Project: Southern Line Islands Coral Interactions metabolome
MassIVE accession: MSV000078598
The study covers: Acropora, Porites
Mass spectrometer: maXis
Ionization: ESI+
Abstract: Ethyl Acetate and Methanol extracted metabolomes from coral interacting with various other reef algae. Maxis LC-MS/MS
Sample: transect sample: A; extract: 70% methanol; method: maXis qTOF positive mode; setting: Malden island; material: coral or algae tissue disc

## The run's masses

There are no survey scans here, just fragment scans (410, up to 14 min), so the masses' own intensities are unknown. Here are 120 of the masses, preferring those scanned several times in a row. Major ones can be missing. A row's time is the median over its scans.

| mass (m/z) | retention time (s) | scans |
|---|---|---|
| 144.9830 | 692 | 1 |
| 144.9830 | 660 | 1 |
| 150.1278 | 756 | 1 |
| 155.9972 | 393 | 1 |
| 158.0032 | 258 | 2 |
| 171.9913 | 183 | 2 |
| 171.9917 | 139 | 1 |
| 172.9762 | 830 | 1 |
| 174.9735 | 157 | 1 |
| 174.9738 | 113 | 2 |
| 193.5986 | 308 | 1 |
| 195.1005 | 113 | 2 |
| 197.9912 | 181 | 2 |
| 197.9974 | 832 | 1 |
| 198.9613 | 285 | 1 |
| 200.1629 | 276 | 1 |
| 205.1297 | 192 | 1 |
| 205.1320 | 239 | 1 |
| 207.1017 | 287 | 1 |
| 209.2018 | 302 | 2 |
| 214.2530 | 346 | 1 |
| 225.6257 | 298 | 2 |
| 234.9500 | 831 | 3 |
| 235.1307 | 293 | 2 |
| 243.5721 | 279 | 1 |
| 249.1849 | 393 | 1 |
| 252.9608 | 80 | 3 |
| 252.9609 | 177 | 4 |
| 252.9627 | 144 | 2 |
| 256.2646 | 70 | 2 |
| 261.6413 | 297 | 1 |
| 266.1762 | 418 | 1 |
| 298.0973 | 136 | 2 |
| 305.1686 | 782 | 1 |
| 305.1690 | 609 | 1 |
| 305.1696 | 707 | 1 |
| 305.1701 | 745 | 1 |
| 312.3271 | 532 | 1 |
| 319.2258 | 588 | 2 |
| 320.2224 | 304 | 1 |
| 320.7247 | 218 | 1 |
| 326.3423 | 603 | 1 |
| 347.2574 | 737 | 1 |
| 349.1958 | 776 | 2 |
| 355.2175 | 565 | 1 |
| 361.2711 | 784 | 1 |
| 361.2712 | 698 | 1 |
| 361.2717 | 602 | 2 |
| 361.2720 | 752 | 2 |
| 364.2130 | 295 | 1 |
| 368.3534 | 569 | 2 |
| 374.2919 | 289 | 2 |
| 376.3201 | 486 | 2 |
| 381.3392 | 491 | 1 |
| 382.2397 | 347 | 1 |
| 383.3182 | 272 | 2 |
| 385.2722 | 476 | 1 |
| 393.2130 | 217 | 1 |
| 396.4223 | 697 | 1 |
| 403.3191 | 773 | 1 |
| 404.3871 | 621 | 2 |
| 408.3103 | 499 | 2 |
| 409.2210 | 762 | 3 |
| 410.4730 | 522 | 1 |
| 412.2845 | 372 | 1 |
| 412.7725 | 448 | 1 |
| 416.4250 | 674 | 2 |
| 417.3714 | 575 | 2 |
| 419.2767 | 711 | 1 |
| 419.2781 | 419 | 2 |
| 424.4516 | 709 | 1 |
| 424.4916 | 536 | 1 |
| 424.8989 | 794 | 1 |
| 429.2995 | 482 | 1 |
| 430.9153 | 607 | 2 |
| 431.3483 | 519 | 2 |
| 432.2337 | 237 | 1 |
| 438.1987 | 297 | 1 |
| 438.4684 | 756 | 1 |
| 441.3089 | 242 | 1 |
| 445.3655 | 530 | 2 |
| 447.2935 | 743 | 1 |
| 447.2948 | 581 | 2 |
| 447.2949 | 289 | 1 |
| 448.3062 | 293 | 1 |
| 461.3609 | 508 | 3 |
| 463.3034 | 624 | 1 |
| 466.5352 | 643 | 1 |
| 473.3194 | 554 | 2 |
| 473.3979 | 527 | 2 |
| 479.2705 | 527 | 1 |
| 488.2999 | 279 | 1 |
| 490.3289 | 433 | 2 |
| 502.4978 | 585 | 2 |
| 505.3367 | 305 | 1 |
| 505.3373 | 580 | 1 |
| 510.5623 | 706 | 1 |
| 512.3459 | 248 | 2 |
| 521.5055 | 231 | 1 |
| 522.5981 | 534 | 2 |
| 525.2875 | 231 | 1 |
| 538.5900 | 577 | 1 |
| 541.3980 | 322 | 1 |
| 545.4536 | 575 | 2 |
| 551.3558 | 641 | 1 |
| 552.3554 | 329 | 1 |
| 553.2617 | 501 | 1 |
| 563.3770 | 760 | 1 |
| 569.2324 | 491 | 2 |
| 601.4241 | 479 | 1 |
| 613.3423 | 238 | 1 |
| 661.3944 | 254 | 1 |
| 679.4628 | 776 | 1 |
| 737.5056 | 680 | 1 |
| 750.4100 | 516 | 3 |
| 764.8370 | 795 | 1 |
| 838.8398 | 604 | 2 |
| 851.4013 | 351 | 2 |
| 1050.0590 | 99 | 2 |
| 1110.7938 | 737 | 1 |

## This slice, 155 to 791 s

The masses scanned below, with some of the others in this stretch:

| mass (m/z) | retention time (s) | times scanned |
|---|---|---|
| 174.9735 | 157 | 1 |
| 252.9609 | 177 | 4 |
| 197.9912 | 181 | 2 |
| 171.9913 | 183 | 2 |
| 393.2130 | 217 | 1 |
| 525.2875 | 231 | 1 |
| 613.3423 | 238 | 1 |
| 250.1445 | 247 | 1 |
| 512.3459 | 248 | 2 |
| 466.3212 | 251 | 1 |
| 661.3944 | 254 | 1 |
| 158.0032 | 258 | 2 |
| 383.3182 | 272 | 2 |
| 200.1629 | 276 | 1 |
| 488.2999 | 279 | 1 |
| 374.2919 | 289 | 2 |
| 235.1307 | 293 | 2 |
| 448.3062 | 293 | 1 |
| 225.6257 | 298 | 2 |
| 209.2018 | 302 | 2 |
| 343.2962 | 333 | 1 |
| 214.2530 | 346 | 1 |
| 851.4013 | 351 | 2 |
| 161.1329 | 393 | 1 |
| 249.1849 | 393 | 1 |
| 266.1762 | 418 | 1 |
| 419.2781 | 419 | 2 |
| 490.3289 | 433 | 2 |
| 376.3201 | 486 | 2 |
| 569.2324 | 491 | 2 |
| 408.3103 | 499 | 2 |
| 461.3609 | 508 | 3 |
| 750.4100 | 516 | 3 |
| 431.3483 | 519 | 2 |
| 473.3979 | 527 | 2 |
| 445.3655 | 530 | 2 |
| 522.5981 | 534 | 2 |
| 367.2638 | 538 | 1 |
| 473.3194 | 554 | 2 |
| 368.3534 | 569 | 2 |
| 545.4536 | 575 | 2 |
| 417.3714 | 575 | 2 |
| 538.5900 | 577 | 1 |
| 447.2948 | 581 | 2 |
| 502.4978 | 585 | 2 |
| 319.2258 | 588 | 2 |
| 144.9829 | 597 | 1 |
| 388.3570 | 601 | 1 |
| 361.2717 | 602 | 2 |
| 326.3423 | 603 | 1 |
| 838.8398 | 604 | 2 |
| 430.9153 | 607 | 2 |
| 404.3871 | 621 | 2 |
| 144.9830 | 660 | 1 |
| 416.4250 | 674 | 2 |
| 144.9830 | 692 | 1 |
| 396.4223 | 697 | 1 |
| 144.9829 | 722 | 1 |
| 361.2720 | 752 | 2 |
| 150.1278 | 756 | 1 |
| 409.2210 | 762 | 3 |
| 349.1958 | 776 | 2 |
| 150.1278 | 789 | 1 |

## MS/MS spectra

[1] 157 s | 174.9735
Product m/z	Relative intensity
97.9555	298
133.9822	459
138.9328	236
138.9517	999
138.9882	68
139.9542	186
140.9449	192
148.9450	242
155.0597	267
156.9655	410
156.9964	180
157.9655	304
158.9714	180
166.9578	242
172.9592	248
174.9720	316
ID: Likely inorganic or metal-containing ion. This scan alone may not settle the call. Confidence 0.77.

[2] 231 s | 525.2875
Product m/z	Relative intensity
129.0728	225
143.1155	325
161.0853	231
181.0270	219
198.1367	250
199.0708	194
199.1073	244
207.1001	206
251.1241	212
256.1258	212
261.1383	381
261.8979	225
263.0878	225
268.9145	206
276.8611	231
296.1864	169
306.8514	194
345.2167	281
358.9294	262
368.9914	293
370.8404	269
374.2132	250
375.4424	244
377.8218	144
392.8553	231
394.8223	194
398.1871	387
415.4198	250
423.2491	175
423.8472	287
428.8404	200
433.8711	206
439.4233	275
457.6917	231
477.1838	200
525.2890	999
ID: Best ion formula, uncertain: C22H46NaO12+. This ion alone may not settle the call. Much of the strong signal is not assigned to this ion.

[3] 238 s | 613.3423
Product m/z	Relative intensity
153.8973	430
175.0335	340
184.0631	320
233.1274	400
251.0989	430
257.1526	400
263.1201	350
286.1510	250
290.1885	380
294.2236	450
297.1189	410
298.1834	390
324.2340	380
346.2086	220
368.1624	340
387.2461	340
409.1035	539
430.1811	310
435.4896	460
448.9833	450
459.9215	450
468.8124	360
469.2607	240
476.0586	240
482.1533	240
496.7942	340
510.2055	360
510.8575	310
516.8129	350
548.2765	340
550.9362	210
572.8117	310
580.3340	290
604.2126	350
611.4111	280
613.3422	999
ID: Best ion formula, uncertain: C26H54NaO14+. This ion alone may not settle the call. Much of the strong signal is not assigned to this ion.

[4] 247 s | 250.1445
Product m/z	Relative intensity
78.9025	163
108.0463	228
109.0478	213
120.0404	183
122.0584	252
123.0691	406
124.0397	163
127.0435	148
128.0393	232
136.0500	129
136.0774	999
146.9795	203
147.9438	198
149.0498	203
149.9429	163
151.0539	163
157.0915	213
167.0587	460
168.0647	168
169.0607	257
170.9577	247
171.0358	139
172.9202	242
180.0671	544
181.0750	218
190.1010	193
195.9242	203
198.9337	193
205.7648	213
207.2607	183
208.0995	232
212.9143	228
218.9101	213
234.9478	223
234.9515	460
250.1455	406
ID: Best ion formula, uncertain: C14H20NO3+. Much of the strong signal is not assigned to this ion.

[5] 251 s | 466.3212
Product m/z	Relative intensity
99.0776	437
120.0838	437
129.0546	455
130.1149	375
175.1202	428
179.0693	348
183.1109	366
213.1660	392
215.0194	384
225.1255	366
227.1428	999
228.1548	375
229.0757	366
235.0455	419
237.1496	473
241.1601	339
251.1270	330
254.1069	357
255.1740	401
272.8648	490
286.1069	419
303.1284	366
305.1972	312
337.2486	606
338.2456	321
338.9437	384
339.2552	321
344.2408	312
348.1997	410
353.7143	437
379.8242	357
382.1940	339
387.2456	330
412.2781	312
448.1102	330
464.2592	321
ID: Best ion formula, uncertain: C26H44NO6+. This scan alone may not settle the call.

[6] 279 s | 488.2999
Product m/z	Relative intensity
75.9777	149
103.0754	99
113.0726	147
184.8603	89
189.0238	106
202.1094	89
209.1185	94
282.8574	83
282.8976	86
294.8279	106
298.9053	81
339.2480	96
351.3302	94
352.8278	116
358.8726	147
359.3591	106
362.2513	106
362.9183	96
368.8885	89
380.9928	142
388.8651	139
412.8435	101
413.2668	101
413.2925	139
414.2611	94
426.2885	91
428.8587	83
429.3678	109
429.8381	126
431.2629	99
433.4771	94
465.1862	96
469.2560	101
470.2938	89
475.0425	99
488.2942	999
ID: Best ion formula, uncertain: C26H43NNaO6+. This ion alone may not settle the call.

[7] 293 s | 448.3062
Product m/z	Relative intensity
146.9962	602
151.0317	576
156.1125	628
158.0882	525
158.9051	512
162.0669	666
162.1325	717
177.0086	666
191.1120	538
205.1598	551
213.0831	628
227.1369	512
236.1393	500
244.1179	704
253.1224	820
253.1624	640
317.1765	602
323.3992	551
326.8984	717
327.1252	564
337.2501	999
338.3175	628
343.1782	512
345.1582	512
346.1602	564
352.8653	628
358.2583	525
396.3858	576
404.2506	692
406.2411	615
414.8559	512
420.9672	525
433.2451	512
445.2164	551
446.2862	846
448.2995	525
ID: [M+H-H2O]+ of C26H43NO6; a weak lead is glycocholic acid, CC(CCC(=O)NCC(=O)O)C1CCC2C3C(O)CC4CC(O)CCC4(C)C3CC(O)C12C or something close to it. Much of the strong signal is not assigned to this ion.

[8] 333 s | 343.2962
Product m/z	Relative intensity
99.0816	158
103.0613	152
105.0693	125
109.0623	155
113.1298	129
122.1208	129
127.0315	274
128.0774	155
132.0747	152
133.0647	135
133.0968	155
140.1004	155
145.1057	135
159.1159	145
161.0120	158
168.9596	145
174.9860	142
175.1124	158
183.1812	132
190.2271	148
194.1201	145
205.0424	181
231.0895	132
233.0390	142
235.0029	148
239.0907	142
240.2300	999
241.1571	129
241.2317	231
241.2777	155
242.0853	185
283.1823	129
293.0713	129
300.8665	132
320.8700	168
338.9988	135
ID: Best ion formula, uncertain: C19H39N2O3+. This scan alone may not settle the call. Much of the strong signal is not assigned to this ion.

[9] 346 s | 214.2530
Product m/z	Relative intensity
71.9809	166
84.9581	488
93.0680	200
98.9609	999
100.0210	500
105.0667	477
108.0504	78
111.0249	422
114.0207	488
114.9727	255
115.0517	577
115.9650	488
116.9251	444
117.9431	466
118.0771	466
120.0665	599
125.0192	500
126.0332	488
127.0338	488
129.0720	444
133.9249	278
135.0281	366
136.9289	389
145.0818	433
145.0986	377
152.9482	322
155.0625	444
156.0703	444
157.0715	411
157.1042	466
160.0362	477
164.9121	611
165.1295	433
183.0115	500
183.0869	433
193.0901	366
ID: Best ion formula, uncertain: C14H32N+. Much of the strong signal is not assigned to this ion.

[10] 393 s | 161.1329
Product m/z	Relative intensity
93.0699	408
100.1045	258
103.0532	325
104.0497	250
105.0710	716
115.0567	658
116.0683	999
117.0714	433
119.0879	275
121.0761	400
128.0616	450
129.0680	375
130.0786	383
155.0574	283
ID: Best ion formula, uncertain: C12H17+. Much of the strong signal is not assigned to this ion.

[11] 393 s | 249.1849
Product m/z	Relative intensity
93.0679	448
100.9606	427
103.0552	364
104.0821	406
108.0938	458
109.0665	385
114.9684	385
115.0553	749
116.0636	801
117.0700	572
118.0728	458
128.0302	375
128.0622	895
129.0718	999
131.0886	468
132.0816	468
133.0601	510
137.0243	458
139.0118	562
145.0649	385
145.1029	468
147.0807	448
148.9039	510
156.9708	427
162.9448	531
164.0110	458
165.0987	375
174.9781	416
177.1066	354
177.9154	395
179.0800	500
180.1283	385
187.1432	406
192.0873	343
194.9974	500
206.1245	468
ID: Best ion formula, uncertain: C16H25O2+. Much of the strong signal is not assigned to this ion.

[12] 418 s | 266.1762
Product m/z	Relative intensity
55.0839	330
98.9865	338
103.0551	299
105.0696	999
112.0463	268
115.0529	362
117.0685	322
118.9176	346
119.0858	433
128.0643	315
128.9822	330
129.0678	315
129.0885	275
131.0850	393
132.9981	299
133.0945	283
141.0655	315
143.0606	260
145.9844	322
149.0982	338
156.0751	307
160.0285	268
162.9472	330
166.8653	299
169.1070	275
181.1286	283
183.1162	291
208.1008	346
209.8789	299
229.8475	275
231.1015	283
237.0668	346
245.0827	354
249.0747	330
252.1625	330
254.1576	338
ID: Best ion formula, uncertain: C15H24NO3+. Much of the strong signal is not assigned to this ion.

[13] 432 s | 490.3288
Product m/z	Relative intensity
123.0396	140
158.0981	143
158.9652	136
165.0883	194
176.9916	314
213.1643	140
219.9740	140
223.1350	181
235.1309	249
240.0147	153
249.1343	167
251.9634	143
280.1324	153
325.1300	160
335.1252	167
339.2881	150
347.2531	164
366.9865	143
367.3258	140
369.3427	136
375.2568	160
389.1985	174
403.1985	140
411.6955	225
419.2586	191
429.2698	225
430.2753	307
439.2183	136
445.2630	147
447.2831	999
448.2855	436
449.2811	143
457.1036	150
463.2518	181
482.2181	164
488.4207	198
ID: Best ion formula, uncertain: C23H50NNaO6P+. This ion alone may not settle the call.

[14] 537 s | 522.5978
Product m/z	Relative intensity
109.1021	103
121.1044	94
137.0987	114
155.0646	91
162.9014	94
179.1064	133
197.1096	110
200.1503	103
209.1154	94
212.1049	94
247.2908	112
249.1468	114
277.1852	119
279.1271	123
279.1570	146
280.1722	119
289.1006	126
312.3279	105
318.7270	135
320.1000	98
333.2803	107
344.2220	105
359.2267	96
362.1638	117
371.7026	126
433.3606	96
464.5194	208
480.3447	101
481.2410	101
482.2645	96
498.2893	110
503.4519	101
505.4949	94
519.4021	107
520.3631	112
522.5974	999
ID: Best ion formula, uncertain: C36H76N+. Much of the strong signal is not assigned to this ion.

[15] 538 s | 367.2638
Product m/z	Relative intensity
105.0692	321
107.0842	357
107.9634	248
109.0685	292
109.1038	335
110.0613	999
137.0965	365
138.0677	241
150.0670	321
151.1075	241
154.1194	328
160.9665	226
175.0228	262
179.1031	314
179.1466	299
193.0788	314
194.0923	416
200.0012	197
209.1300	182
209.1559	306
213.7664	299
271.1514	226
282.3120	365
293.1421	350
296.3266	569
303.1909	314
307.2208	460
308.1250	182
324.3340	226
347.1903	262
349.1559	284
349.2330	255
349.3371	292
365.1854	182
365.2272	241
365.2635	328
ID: Best ion formula, uncertain: C23H36NaO2+. This ion alone may not settle the call. Much of the strong signal is not assigned to this ion.

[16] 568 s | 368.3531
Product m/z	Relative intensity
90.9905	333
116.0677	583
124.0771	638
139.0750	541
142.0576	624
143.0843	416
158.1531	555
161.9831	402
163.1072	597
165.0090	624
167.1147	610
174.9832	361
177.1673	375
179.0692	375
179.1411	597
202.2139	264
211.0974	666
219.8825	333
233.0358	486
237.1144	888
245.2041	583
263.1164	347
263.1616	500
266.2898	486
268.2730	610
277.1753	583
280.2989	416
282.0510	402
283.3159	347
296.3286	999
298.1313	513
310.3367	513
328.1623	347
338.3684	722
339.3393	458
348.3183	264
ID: Best ion formula, uncertain: C23H46NO2+. Much of the strong signal is not assigned to this ion.

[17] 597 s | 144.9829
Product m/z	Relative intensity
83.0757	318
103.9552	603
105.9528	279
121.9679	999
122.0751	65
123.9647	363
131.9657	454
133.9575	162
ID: Likely inorganic or metal-containing ion. Confidence 0.80.

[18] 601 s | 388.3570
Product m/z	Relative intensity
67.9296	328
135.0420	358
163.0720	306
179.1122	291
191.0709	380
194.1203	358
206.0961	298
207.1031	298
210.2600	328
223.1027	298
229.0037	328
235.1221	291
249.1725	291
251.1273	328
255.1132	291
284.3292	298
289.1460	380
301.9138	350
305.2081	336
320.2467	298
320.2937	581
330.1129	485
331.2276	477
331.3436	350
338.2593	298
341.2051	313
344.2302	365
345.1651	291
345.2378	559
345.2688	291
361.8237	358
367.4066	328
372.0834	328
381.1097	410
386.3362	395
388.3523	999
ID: Best ion formula, uncertain: C24H47NNaO+. This ion alone may not settle the call. Much of the strong signal is not assigned to this ion.

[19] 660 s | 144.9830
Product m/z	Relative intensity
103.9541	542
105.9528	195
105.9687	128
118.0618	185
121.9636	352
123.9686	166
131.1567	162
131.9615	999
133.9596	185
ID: Likely inorganic or metal-containing ion. Confidence 0.80.

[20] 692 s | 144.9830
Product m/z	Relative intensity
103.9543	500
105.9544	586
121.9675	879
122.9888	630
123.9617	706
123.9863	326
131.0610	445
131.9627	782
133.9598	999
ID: Likely inorganic or metal-containing ion. Confidence 0.80.

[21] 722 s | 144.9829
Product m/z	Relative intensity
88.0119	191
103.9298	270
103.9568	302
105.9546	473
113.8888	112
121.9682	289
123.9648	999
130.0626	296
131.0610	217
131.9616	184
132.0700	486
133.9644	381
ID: Likely inorganic or metal-containing ion. This scan alone may not settle the call. Confidence 0.61.

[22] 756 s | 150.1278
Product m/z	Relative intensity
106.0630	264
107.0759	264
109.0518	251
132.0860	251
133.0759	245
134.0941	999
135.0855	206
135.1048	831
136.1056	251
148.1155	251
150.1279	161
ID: Best ion formula, uncertain: C10H16N+. This scan alone may not settle the call. Much of the strong signal is not assigned to this ion.

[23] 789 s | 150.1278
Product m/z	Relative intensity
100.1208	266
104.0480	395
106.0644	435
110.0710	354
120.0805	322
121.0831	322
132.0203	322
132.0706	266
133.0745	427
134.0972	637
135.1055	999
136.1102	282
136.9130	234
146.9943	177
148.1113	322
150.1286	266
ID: Ion formula C10H16N+; adduct and structure open. Much of the strong signal is not assigned to this ion.

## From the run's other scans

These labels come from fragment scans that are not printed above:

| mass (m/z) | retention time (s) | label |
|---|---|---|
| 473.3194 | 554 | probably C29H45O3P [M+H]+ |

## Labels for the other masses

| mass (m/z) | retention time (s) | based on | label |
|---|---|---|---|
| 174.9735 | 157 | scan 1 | probably an inorganic or metal-containing ion |
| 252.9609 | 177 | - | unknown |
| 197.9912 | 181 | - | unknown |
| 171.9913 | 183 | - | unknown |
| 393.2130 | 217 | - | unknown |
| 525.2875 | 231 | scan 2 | tentatively C22H46NaO12+ (the spectrum may be mixed) |
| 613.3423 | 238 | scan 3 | tentatively C26H54NaO14+ (the spectrum may be mixed) |
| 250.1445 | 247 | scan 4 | tentatively C14H20NO3+ (the spectrum may be mixed) |
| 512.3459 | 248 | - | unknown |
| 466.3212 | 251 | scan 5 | tentatively C26H44NO6+ |
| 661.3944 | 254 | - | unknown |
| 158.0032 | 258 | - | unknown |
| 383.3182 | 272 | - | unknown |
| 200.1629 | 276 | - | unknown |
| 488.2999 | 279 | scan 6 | tentatively C26H43NNaO6+ |
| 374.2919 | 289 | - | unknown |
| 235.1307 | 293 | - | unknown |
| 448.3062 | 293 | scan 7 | tentatively glycocholic acid or an isomer, C26H43NO6 [M+H-H2O]+ (the spectrum may be mixed) |
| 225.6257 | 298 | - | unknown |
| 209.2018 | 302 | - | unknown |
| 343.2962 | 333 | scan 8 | tentatively C19H39N2O3+ (the spectrum may be mixed) |
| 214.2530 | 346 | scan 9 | tentatively C14H32N+ (the spectrum may be mixed) |
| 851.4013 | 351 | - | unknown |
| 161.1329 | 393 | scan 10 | tentatively C12H17+ (the spectrum may be mixed) |
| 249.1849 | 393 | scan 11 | tentatively C16H25O2+ (the spectrum may be mixed) |
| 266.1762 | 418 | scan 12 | tentatively C15H24NO3+ (the spectrum may be mixed) |
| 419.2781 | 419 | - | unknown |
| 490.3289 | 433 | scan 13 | tentatively C23H50NNaO6P+ |
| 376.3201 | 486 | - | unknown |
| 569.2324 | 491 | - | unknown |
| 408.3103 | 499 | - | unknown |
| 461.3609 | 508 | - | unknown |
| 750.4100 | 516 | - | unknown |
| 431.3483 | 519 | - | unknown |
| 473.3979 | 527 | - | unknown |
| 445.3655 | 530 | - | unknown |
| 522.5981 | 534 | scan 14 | tentatively C36H76N+ (the spectrum may be mixed) |
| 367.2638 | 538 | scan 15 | tentatively C23H36NaO2+ (the spectrum may be mixed) |
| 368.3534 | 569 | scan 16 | tentatively C23H46NO2+ (the spectrum may be mixed) |
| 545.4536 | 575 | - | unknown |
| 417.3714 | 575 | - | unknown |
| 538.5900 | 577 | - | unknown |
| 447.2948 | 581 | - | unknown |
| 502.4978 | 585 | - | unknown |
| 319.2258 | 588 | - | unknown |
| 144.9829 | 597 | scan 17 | probably an inorganic or metal-containing ion |
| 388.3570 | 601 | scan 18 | tentatively C24H47NNaO+ (the spectrum may be mixed) |
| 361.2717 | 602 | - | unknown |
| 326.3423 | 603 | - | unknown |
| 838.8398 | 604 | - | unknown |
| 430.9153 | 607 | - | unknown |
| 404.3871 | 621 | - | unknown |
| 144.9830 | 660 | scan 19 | probably an inorganic or metal-containing ion |
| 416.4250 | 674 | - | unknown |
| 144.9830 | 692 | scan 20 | probably an inorganic or metal-containing ion |
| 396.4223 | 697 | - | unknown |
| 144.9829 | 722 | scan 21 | probably an inorganic or metal-containing ion |
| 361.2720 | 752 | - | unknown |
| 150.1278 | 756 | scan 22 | tentatively C10H16N+ (the spectrum may be mixed) |
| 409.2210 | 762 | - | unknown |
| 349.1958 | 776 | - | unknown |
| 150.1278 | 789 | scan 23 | probably C10H16N+ (the spectrum may be mixed) |